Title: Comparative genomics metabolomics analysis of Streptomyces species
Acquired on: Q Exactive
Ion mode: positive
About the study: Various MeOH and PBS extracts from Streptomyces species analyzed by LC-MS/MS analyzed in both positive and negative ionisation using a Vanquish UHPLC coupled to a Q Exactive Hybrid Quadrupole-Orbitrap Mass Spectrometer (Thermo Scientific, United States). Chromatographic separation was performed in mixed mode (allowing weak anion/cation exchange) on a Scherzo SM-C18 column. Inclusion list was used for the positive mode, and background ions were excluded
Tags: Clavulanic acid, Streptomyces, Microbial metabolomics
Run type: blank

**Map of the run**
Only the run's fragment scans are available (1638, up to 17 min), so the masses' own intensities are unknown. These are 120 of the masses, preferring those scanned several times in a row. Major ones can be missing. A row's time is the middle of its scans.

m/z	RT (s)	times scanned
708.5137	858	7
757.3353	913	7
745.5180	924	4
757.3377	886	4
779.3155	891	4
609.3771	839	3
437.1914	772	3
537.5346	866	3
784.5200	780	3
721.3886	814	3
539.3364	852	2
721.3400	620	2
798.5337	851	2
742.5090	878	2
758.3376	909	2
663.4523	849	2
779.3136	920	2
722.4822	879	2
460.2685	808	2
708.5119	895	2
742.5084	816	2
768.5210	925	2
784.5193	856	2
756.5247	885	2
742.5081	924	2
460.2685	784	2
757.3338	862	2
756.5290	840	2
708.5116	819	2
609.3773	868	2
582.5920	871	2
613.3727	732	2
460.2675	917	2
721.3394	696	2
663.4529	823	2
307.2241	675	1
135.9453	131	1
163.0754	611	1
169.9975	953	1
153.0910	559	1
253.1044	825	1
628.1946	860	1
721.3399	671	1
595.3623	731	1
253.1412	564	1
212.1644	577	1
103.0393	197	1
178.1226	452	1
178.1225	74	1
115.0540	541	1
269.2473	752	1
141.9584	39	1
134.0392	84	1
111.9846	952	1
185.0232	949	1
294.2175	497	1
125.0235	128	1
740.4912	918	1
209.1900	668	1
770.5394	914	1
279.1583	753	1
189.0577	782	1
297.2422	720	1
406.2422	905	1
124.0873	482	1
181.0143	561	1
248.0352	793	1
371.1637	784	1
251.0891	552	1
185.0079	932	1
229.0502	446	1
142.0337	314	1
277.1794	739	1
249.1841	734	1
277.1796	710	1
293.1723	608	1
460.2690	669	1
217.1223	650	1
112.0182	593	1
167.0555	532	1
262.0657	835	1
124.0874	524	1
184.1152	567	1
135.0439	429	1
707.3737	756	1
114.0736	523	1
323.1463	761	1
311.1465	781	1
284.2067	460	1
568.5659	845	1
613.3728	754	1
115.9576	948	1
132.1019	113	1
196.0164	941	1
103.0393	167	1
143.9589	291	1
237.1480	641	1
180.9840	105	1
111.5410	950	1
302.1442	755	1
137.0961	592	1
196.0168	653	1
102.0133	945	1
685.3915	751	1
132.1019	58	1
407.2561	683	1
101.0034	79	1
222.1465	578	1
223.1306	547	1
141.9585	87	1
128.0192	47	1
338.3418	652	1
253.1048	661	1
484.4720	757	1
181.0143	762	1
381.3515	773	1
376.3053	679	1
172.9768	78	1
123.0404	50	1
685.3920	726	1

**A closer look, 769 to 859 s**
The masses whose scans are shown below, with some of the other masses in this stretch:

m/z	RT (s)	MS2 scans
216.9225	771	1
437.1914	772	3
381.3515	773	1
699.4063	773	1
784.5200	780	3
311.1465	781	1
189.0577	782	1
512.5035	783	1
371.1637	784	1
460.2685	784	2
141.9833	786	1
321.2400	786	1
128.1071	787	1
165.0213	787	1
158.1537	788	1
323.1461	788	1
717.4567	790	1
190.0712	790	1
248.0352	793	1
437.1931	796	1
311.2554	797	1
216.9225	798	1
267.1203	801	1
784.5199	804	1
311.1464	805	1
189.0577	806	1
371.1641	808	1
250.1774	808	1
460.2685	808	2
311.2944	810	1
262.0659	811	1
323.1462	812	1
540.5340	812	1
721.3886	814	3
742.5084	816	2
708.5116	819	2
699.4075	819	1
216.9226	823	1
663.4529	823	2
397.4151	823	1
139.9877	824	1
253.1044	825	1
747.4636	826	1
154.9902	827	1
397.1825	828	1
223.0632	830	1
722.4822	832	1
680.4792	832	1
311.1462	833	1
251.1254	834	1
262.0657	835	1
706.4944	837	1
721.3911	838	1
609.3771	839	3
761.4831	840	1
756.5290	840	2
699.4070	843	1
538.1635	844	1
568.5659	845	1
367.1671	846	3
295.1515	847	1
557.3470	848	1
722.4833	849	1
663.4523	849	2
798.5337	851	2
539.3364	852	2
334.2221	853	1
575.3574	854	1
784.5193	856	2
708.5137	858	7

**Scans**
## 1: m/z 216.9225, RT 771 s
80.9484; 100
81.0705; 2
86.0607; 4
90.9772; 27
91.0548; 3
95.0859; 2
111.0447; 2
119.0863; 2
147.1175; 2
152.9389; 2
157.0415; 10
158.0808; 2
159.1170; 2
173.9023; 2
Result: Likely salt cluster ion: C2H2O4ClNa4+. Confidence 0.97.

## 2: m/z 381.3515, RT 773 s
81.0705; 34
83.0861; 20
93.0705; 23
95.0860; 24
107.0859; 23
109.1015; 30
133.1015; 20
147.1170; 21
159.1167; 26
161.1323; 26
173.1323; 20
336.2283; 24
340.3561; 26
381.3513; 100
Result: The ion is C28H45+. Confidence 0.99. Likely class: Steroids and steroid derivatives.
Assigned peaks:
  m/z 381.3513 C28H45+ precursor
  m/z 173.1323 C13H17+
  m/z 161.1323 C12H17+
  m/z 159.1167 C12H15+
  m/z 147.1170 C11H15+
  m/z 133.1015 C10H13+
  m/z 109.1015 C8H13+
  m/z 107.0859 C8H11+
  m/z 95.0860 C7H11+
  m/z 93.0705 C7H9+
  m/z 83.0861 C6H11+
  m/z 81.0705 C6H9+
Ranked candidates for C28H46O [M+H-H2O]+:
  24-Methylenecholesterol, C=C(CCC(C)C1CCC2C3CC=C4CC(O)CCC4(C)C3CCC12C)C(C)C (0.12)
  other (0.88)

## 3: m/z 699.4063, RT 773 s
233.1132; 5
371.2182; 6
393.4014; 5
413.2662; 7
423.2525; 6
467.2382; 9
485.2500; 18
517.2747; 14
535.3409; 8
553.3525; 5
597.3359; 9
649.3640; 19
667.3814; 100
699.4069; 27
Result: Likely formula C38H60O10 ([M+Na]+, ion C38H60NaO10+). Confidence 0.80.
Assigned peaks:
  m/z 699.4069 C38H60NaO10+ precursor
  m/z 667.3814 C37H56NaO9+ (CH4O lost)
  m/z 535.3409 C32H48NaO5+
  m/z 423.2525 C25H36NaO4+
  m/z 413.2662 C24H38NaO4+

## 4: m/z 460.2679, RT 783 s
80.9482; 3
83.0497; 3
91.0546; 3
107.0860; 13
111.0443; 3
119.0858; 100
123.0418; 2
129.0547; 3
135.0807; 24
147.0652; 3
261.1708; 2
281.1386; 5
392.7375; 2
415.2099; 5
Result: Low-mass fragments fit 135.0807 C9H11O+, 119.0858 C9H11+, 107.0860 C8H11+. Ranked ion formulas (unconfirmed): C26H38NO6+, score 0.18. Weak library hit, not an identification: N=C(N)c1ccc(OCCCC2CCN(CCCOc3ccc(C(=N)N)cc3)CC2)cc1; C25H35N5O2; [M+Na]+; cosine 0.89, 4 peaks.

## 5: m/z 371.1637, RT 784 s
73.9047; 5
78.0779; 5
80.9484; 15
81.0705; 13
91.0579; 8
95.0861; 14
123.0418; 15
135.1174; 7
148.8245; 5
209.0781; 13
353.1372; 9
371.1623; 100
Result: Reads as siloxane background ion. A better scan would help confirm this. Confidence 0.93.

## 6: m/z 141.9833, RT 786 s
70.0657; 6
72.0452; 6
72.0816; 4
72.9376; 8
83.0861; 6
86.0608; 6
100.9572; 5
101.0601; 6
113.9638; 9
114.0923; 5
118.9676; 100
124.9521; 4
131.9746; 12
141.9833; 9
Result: Likely chromium adduct ion: CrC2H6N2O2+. Confidence 0.60.

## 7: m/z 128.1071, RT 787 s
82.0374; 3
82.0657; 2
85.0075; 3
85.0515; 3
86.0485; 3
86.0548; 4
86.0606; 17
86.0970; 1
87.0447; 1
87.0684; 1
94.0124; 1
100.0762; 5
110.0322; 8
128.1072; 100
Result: Tentative composition C7H14NO+. Confidence 0.63.
Assigned peaks:
  m/z 128.1072 C7H14NO+ precursor
  m/z 100.0762 C5H10NO+ (C2H4 lost)
  m/z 86.0970 C5H12N+ (C2H2O lost)
  m/z 86.0606 C4H8NO+ (C3H6 lost)
  m/z 82.0657 C5H8N+ (C2H6O lost)

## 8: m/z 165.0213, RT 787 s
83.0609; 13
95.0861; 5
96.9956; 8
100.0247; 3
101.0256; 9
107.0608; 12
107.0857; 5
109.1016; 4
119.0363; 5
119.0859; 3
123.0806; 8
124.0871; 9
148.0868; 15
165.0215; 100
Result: Formula: undetermined. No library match.

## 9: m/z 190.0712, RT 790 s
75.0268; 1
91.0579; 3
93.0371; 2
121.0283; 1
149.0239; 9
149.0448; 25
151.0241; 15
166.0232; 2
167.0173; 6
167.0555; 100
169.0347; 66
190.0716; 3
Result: Reads as siloxane background ion. Confidence 0.95.

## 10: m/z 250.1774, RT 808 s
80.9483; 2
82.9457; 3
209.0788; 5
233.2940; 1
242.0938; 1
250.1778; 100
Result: The ion is C13H25NNaO2+. This ion alone may not settle the call.

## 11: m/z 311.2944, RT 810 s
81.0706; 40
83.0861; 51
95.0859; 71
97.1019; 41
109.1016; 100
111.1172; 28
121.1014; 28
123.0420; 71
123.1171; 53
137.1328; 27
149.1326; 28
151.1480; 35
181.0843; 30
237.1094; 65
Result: Likely formula C20H38O2 ([M+H]+, ion C20H39O2+). Confidence 0.76.
Assigned peaks:
  m/z 151.1480 C11H19+
  m/z 149.1326 C11H17+
  m/z 137.1328 C10H17+
  m/z 123.1171 C9H15+
  m/z 121.1014 C9H13+
  m/z 111.1172 C8H15+
  m/z 109.1016 C8H13+
  m/z 97.1019 C7H13+
  m/z 95.0859 C7H11+
  m/z 83.0861 C6H11+
  m/z 81.0706 C6H9+

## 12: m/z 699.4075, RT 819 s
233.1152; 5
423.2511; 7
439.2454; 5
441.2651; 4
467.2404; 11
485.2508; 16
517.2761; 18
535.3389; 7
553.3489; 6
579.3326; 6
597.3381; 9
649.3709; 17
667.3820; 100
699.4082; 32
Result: Likely formula C38H60O10 ([M+Na]+, ion C38H60NaO10+). Confidence 0.80.
Assigned peaks:
  m/z 699.4082 C38H60NaO10+ precursor
  m/z 667.3820 C37H56NaO9+ (CH4O lost)
  m/z 579.3326 C35H47O7+
  m/z 485.2508 C26H38NaO7+
  m/z 467.2404 C26H36NaO6+
  m/z 441.2651 C27H37O5+
  m/z 439.2454 C25H36NaO5+
  m/z 423.2511 C25H36NaO4+
  m/z 233.1152 C12H18NaO3+

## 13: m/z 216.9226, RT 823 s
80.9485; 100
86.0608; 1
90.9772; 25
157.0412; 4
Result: Reads as inorganic or metal-containing ion. Confidence 0.65.

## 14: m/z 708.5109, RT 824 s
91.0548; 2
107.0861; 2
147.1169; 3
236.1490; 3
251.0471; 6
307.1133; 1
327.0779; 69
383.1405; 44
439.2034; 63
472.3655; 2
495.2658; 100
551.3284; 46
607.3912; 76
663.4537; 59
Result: Precursor loses C2H7N to 663.4537. Ranked ion formulas (unconfirmed): C44H71NO4P+, score 0.22. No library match.

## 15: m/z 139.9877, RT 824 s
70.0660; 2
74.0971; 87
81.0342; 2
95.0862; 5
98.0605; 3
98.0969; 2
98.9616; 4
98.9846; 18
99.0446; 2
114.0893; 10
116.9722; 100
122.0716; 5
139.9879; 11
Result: Reads as inorganic or metal-containing ion. A better scan would help confirm this. Confidence 0.78.

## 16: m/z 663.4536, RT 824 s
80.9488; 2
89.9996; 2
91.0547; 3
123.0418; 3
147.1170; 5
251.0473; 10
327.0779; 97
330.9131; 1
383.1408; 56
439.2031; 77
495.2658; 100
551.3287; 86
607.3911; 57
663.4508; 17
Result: Ranked ion formulas (unconfirmed): C42H64O4P+, score 0.67. Top candidate: [M+H]+ of C42H63O4P. If C42H64O4P+: peaks explained: 607.3911 C38H56O4P+, 551.3287 C34H48O4P+, 495.2658 C30H40O4P+, 439.2031 C26H32O4P+, 383.1408 C22H24O4P+, 327.0779 C18H16O4P+, 251.0473 C12H12O4P+, 147.1170 C11H15+. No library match.

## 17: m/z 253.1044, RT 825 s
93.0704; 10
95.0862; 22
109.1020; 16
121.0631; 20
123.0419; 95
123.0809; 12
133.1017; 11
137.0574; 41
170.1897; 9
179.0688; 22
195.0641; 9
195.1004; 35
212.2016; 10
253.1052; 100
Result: Tentative composition C11H18NaO5+. Confidence 0.63.
Assigned peaks:
  m/z 253.1052 C11H18NaO5+ precursor
  m/z 195.1004 C9H16NaO3+ (C2H2O2 lost)
  m/z 195.0641 C8H12NaO4+ (C3H6O lost)
  m/z 179.0688 C8H12NaO3+ (C3H6O2 lost)
  m/z 137.0574 C6H10NaO2+
  m/z 133.1017 C10H13+
  m/z 123.0809 C8H11O+
  m/z 123.0419 C5H8NaO2+
  m/z 121.0631 C6H10NaO+
  m/z 109.1020 C8H13+
  m/z 95.0862 C7H11+
  m/z 93.0704 C7H9+

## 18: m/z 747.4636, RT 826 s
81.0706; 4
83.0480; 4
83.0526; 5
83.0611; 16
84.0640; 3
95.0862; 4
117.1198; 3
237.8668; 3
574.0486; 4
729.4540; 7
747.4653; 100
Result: Tentative composition C40H68NaO11+. This ion alone may not settle the call.

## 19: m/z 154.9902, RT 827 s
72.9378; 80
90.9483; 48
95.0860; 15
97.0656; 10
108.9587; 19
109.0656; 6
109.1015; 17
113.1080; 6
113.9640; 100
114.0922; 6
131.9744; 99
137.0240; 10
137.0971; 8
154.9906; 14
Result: Reads as inorganic or metal-containing ion. Confidence 0.80.

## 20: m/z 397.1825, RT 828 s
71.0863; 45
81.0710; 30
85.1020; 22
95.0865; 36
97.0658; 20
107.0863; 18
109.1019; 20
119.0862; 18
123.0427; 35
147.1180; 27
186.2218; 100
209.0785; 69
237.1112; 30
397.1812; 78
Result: Tentative composition C18H30NaO8+. This spectrum alone may not be enough to confirm it. Confidence 0.61.
Assigned peaks:
  m/z 397.1812 C18H30NaO8+ precursor
  m/z 237.1112 C11H18NaO4+
  m/z 209.0785 C9H14NaO4+
  m/z 147.1180 C11H15+
  m/z 123.0427 C5H8NaO2+
  m/z 119.0862 C9H11+
  m/z 109.1019 C8H13+
  m/z 107.0863 C8H11+
  m/z 97.0658 C6H9O+
  m/z 95.0865 C7H11+
  m/z 85.1020 C6H13+
  m/z 81.0710 C6H9+
  m/z 71.0863 C5H11+

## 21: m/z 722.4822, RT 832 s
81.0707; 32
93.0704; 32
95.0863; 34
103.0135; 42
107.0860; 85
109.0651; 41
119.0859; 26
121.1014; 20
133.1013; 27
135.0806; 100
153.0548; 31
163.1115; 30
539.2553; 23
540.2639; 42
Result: Low-mass fragments fit 153.0548 C8H9O3+, 135.0806 C9H11O+, 133.1013 C10H13+, 121.1014 C9H13+, 119.0859 C9H11+, 109.0651 C7H9O+, 107.0860 C8H11+, 93.0704 C7H9+. Formula: undetermined. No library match.

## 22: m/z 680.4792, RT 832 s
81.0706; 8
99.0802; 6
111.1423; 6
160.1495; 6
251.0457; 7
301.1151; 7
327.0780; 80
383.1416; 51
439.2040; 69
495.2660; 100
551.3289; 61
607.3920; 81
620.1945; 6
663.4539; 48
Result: [M+NH4]+ of C42H63O4P, probably Tris(2,4-di-tert-butylphenyl)phosphate, CC(C)(C)c1ccc(OP(=O)(Oc2ccc(C(C)(C)C)cc2C(C)(C)C)Oc2ccc(C(C)(C)C)cc2C(C)(C)C)c(C(C)(C)C)c1. Confidence 0.82. Likely class: Organic phosphoric acids and derivatives.
Assigned peaks:
  m/z 663.4539 C42H64O4P+ (NH3 lost)
  m/z 607.3920 C38H56O4P+ (C4H11N lost)
  m/z 551.3289 C34H48O4P+
  m/z 495.2660 C30H40O4P+
  m/z 439.2040 C26H32O4P+
  m/z 383.1416 C22H24O4P+
  m/z 327.0780 C18H16O4P+
  m/z 99.0802 C6H11O+
  m/z 81.0706 C6H9+
Ranked candidates for C42H63O4P [M+NH4]+:
  Tris(2,4-di-tert-butylphenyl)phosphate, CC(C)(C)c1ccc(OP(=O)(Oc2ccc(C(C)(C)C)cc2C(C)(C)C)Oc2ccc(C(C)(C)C)cc2C(C)(C)C)c(C(C)(C)C)c1 (0.82)
  other (0.18)

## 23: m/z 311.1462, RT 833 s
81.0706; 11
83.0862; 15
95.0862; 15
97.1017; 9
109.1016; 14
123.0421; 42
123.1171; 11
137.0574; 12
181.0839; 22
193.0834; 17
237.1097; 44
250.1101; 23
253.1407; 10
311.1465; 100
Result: Likely formula C14H24O6 ([M+Na]+, ion C14H24NaO6+). A better scan would help confirm this. Confidence 0.81.
Assigned peaks:
  m/z 311.1465 C14H24NaO6+ precursor
  m/z 253.1407 C12H22NaO4+ (C2H2O2 lost)
  m/z 237.1097 C11H18NaO4+ (C3H6O2 lost)
  m/z 193.0834 C9H14NaO3+
  m/z 181.0839 C8H14NaO3+
  m/z 137.0574 C6H10NaO2+
  m/z 123.1171 C9H15+
  m/z 123.0421 C5H8NaO2+
  m/z 109.1016 C8H13+
  m/z 97.1017 C7H13+
  m/z 95.0862 C7H11+
  m/z 83.0862 C6H11+
  m/z 81.0706 C6H9+

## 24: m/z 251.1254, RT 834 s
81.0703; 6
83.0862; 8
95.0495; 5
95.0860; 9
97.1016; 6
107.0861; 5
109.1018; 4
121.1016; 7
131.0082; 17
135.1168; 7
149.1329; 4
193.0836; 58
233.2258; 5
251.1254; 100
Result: Likely formula C12H20O4 ([M+Na]+, ion C12H20NaO4+). Confidence 0.84.
Assigned peaks:
  m/z 251.1254 C12H20NaO4+ precursor
  m/z 193.0836 C9H14NaO3+ (C3H6O lost)
  m/z 149.1329 C11H17+
  m/z 135.1168 C10H15+
  m/z 121.1016 C9H13+
  m/z 109.1018 C8H13+
  m/z 107.0861 C8H11+
  m/z 97.1016 C7H13+
  m/z 95.0860 C7H11+
  m/z 95.0495 C6H7O+
  m/z 83.0862 C6H11+
  m/z 81.0703 C6H9+

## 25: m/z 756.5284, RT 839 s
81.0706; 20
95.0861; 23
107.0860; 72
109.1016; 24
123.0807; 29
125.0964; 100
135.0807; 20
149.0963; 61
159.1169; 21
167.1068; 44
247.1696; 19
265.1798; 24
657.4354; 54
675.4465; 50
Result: [M+NH4]+ of C41H70O11; a weak lead is COCC1(O)OC(C2CC(C)C(C3(C)CCC(C4(C)CC(C)C5(OC(CC6CCC(C)C(C(C)C(=O)O)O6)CC(OC)C5C)O4)O3)O2)C(C)CC1C or something close to it. Confidence 0.52.
Assigned peaks:
  m/z 675.4465 C39H63O9+
  m/z 265.1798 C16H25O3+
  m/z 247.1696 C16H23O2+
  m/z 167.1068 C10H15O2+
  m/z 159.1169 C12H15+
  m/z 149.0963 C10H13O+
  m/z 135.0807 C9H11O+
  m/z 125.0964 C8H13O+
  m/z 123.0807 C8H11O+
  m/z 109.1016 C8H13+
  m/z 107.0860 C8H11+
  m/z 95.0861 C7H11+
  m/z 81.0706 C6H9+

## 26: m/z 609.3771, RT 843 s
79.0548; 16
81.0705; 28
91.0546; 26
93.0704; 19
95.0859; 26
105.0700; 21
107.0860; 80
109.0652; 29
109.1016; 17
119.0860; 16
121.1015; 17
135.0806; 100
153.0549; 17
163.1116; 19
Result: Low-mass fragments fit 153.0549 C8H9O3+, 135.0806 C9H11O+, 121.1015 C9H13+, 119.0860 C9H11+, 109.1016 C8H13+, 109.0652 C7H9O+, 107.0860 C8H11+, 105.0700 C8H9+, 95.0859 C7H11+, 93.0704 C7H9+, 91.0546 C7H7+, 81.0705 C6H9+, 79.0548 C6H7+. Ranked ion formulas (unconfirmed): C37H53O7+, score 0.38. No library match.

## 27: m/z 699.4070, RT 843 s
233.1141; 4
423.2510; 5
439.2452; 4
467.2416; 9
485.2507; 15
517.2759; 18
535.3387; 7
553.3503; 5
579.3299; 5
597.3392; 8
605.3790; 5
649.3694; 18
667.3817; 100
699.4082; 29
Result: Likely formula C38H60O10 ([M+Na]+, ion C38H60NaO10+). Confidence 0.80.
Assigned peaks:
  m/z 699.4082 C38H60NaO10+ precursor
  m/z 667.3817 C37H56NaO9+ (CH4O lost)
  m/z 579.3299 C33H48NaO7+
  m/z 553.3503 C32H50NaO6+
  m/z 485.2507 C26H38NaO7+
  m/z 467.2416 C26H36NaO6+
  m/z 439.2452 C25H36NaO5+
  m/z 423.2510 C25H36NaO4+

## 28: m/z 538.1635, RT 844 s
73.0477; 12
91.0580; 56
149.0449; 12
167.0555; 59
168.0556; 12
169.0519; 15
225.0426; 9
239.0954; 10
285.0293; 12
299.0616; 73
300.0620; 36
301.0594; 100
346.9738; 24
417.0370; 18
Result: Low-mass fragments fit 168.0556 C10H6N3+, 149.0449 C5H9O5+. Formula: undetermined. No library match.

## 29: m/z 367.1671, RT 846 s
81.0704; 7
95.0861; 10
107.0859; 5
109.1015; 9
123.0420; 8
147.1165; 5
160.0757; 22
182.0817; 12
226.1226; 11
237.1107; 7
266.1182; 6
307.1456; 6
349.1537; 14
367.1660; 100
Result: Tentative composition C21H23N2O4+. Confidence 0.80.
Assigned peaks:
  m/z 367.1660 C21H23N2O4+ precursor
  m/z 307.1456 C19H19N2O2+ (C2H4O2 lost)
  m/z 266.1182 C17H16NO2+
  m/z 226.1226 C15H16NO+
  m/z 182.0817 C9H12NO3+
  m/z 160.0757 C10H10NO+
  m/z 147.1165 C11H15+
  m/z 109.1015 C8H13+
  m/z 107.0859 C8H11+
  m/z 95.0861 C7H11+
  m/z 81.0704 C6H9+

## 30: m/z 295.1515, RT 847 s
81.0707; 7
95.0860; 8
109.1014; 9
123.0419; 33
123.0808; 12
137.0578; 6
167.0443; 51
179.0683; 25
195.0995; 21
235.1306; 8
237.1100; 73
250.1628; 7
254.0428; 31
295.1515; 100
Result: Likely formula C14H24O5 ([M+Na]+, ion C14H24NaO5+). Confidence 0.73.
Assigned peaks:
  m/z 295.1515 C14H24NaO5+ precursor
  m/z 237.1100 C11H18NaO4+ (C3H6O lost)
  m/z 235.1306 C12H20NaO3+ (C2H4O2 lost)
  m/z 195.0995 C9H16NaO3+
  m/z 179.0683 C8H12NaO3+
  m/z 137.0578 C6H10NaO2+
  m/z 123.0808 C8H11O+
  m/z 123.0419 C5H8NaO2+
  m/z 109.1014 C8H13+
  m/z 95.0860 C7H11+
  m/z 81.0707 C6H9+

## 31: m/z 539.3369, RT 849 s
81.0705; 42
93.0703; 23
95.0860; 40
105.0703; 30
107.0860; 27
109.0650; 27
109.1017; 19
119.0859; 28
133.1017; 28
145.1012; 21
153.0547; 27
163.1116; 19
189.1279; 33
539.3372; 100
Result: Tentative composition C33H47O6+. A better scan would help confirm this. Confidence 0.77.
Assigned peaks:
  m/z 539.3372 C33H47O6+ precursor
  m/z 189.1279 C13H17O+
  m/z 163.1116 C11H15O+
  m/z 153.0547 C8H9O3+
  m/z 145.1012 C11H13+
  m/z 133.1017 C10H13+
  m/z 119.0859 C9H11+
  m/z 109.1017 C8H13+
  m/z 109.0650 C7H9O+
  m/z 107.0860 C8H11+
  m/z 105.0703 C8H9+
  m/z 95.0860 C7H11+
  m/z 93.0703 C7H9+
  m/z 81.0705 C6H9+

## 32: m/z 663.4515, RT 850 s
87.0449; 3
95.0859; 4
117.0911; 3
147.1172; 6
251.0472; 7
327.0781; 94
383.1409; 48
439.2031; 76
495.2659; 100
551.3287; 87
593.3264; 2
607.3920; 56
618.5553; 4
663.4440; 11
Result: Precursor loses C4H8 to 607.3920. Low-mass fragments fit 147.1172 C11H15+. Ranked ion formulas (unconfirmed): C44H59N2O3+, score 0.34. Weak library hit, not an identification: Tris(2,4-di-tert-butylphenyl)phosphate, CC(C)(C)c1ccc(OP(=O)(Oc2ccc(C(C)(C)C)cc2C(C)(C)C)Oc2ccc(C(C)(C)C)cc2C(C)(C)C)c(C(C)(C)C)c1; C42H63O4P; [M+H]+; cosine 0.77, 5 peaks.

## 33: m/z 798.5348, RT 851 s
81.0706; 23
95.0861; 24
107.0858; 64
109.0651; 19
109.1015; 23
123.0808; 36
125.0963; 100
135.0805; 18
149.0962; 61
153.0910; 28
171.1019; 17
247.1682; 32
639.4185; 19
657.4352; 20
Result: [M+NH4]+ of C43H72O12; a weak lead is CCC(=O)OC1(CO)OC(C2CC(C)C(C3(C)CCC(C4(C)CC(C)C5(OC(CC6CCC(C)C(C(C)C(=O)O)O6)CC(OC)C5C)O4)O3)O2)C(C)CC1C or something close to it. Confidence 0.51.
Assigned peaks:
  m/z 171.1019 C9H15O3+
  m/z 153.0910 C9H13O2+
  m/z 149.0962 C10H13O+
  m/z 135.0805 C9H11O+
  m/z 125.0963 C8H13O+
  m/z 123.0808 C8H11O+
  m/z 109.1015 C8H13+
  m/z 109.0651 C7H9O+
  m/z 107.0858 C8H11+
  m/z 95.0861 C7H11+
  m/z 81.0706 C6H9+

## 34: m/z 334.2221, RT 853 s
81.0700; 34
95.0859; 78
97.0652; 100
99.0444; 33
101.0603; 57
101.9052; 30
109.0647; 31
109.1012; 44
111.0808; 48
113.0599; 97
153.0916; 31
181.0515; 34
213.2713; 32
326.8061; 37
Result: Tentative composition C16H32NO6+. Confidence 0.83.
Assigned peaks:
  m/z 153.0916 C9H13O2+
  m/z 113.0599 C6H9O2+
  m/z 111.0808 C7H11O+
  m/z 109.1012 C8H13+
  m/z 109.0647 C7H9O+
  m/z 101.0603 C5H9O2+
  m/z 99.0444 C5H7O2+
  m/z 97.0652 C6H9O+
  m/z 95.0859 C7H11+
  m/z 81.0700 C6H9+

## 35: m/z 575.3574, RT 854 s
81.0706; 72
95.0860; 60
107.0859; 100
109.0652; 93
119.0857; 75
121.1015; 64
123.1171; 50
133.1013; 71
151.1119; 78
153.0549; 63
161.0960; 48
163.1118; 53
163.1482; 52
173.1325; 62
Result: Likely formula C33H50O8 ([M+H]+, ion C33H51O8+). Confidence 0.74.
Assigned peaks:
  m/z 173.1325 C13H17+
  m/z 163.1482 C12H19+
  m/z 163.1118 C11H15O+
  m/z 161.0960 C11H13O+
  m/z 153.0549 C8H9O3+
  m/z 151.1119 C10H15O+
  m/z 133.1013 C10H13+
  m/z 123.1171 C9H15+
  m/z 121.1015 C9H13+
  m/z 119.0857 C9H11+
  m/z 109.0652 C7H9O+
  m/z 107.0859 C8H11+
  m/z 95.0860 C7H11+
  m/z 81.0706 C6H9+

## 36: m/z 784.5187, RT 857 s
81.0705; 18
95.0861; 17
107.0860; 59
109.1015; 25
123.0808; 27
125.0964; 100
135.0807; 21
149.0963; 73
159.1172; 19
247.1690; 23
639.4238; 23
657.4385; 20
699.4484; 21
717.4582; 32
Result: [M+NH4]+ of C42H70O12; a weak lead is COC1CC(CC2CCC(C)C(C(C)C(=O)O)O2)OC2(OC(C)(C3CCC(C)(C4OC(C5OC(O)(COC(C)=O)C(C)CC5C)CC4C)O3)CC2C)C1C or something close to it. Confidence 0.52.
Assigned peaks:
  m/z 717.4582 C41H65O10+
  m/z 699.4484 C41H63O9+
  m/z 657.4385 C39H61O8+
  m/z 247.1690 C16H23O2+
  m/z 159.1172 C12H15+
  m/z 149.0963 C10H13O+
  m/z 135.0807 C9H11O+
  m/z 125.0964 C8H13O+
  m/z 123.0808 C8H11O+
  m/z 109.1015 C8H13+
  m/z 107.0860 C8H11+
  m/z 95.0861 C7H11+
  m/z 81.0705 C6H9+
Ranked candidates for C42H70O12 [M+NH4]+:
  COC1CC(CC2CCC(C)C(C(C)C(=O)O)O2)OC2(OC(C)(C3CCC(C)(C4OC(C5OC(O)(COC(C)=O)C(C)CC5C)CC4C)O3)CC2C)C1C (0.39)
  other (0.61)

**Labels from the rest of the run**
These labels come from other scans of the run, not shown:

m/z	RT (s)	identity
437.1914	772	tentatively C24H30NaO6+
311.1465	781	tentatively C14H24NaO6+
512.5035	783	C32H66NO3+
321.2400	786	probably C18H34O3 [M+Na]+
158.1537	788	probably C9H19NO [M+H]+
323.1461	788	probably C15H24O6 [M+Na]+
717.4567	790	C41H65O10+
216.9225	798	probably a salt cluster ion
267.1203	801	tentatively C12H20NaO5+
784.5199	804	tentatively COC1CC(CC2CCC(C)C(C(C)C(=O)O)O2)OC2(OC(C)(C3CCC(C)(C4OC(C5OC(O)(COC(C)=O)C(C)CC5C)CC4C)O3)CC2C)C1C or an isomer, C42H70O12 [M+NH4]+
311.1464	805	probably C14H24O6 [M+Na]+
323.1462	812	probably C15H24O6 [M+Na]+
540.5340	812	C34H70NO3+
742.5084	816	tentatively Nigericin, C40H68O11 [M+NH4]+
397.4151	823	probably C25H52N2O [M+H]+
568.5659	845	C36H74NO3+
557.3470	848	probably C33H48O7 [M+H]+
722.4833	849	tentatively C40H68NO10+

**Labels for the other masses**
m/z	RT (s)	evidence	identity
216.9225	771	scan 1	probably a salt cluster ion
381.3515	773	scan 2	C28H45+
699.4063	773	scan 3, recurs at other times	probably C38H60O10 [M+Na]+ (perhaps background, or a peak's tail)
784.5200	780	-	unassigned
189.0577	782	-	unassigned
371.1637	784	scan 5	probably a siloxane background ion
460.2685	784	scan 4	unassigned
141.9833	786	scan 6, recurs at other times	probably a chromium adduct ion (perhaps background, or a peak's tail)
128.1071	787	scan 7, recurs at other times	tentatively C7H14NO+ (perhaps background, or a peak's tail)
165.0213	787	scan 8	unassigned
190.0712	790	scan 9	probably a siloxane background ion
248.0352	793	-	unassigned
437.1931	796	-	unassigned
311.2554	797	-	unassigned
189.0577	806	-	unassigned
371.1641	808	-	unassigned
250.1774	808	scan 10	probably C13H25NNaO2+
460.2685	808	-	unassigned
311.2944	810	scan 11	probably C20H38O2 [M+H]+
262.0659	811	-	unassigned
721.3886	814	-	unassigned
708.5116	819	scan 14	unassigned
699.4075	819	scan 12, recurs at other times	probably C38H60O10 [M+Na]+ (perhaps background, or a peak's tail)
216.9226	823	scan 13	probably an inorganic or metal-containing ion
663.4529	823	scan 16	unassigned
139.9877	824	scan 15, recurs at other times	probably an inorganic or metal-containing ion (perhaps background, or a peak's tail)
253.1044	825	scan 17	tentatively C11H18NaO5+
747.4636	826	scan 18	tentatively C40H68NaO11+
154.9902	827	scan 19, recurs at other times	probably an inorganic or metal-containing ion (perhaps background, or a peak's tail)
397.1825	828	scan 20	tentatively C18H30NaO8+
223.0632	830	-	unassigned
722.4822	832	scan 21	unassigned
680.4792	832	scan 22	likely Tris(2,4-di-tert-butylphenyl)phosphate, C42H63O4P [M+NH4]+, usually a lab contaminant
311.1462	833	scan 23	probably C14H24O6 [M+Na]+
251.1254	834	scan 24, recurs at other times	probably C12H20O4 [M+Na]+ (perhaps background, or a peak's tail)
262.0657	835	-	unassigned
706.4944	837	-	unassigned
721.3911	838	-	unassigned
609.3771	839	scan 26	unassigned
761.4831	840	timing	probably [M+Na]+ of the molecule that gives 756.5290 (C41H70O11)
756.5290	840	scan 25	tentatively COCC1(O)OC(C2CC(C)C(C3(C)CCC(C4(C)CC(C)C5(OC(CC6CCC(C)C(C(C)C(=O)O)O6)CC(OC)C5C)O4)O3)O2)C(C)CC1C or an isomer, C41H70O11 [M+NH4]+
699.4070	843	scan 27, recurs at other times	probably C38H60O10 [M+Na]+ (perhaps background, or a peak's tail)
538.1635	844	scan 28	unassigned
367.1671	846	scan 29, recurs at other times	tentatively C21H23N2O4+ (perhaps background, or a peak's tail)
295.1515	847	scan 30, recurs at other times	probably C14H24O5 [M+Na]+ (perhaps background, or a peak's tail)
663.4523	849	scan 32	unassigned
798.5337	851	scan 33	tentatively CCC(=O)OC1(CO)OC(C2CC(C)C(C3(C)CCC(C4(C)CC(C)C5(OC(CC6CCC(C)C(C(C)C(=O)O)O6)CC(OC)C5C)O4)O3)O2)C(C)CC1C or an isomer, C43H72O12 [M+NH4]+
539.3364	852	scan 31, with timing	probably [M+H-H2O]+ of the molecule that gives 557.3470 (C33H48O7)
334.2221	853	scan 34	tentatively C16H32NO6+
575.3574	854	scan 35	probably C33H50O8 [M+H]+
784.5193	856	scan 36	tentatively COC1CC(CC2CCC(C)C(C(C)C(=O)O)O2)OC2(OC(C)(C3CCC(C)(C4OC(C5OC(O)(COC(C)=O)C(C)CC5C)CC4C)O3)CC2C)C1C or an isomer, C42H70O12 [M+NH4]+
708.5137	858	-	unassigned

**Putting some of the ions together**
- At 840 s, 2 masses probably come from one molecule, tentatively COCC1(O)OC(C2CC(C)C(C3(C)CCC(C4(C)CC(C)C5(OC(CC6CCC(C)C(C(C)C(=O)O)O6)CC(OC)C5C)O4)O3)O2)C(C)CC1C or an isomer (C41H70O11): 756.5290 [M+NH4]+ and 761.4831 [M+Na]+.
- At 848 s, 2 masses probably come from one molecule, C33H48O7: 557.3470 [M+H]+ and 539.3364 [M+H-H2O]+.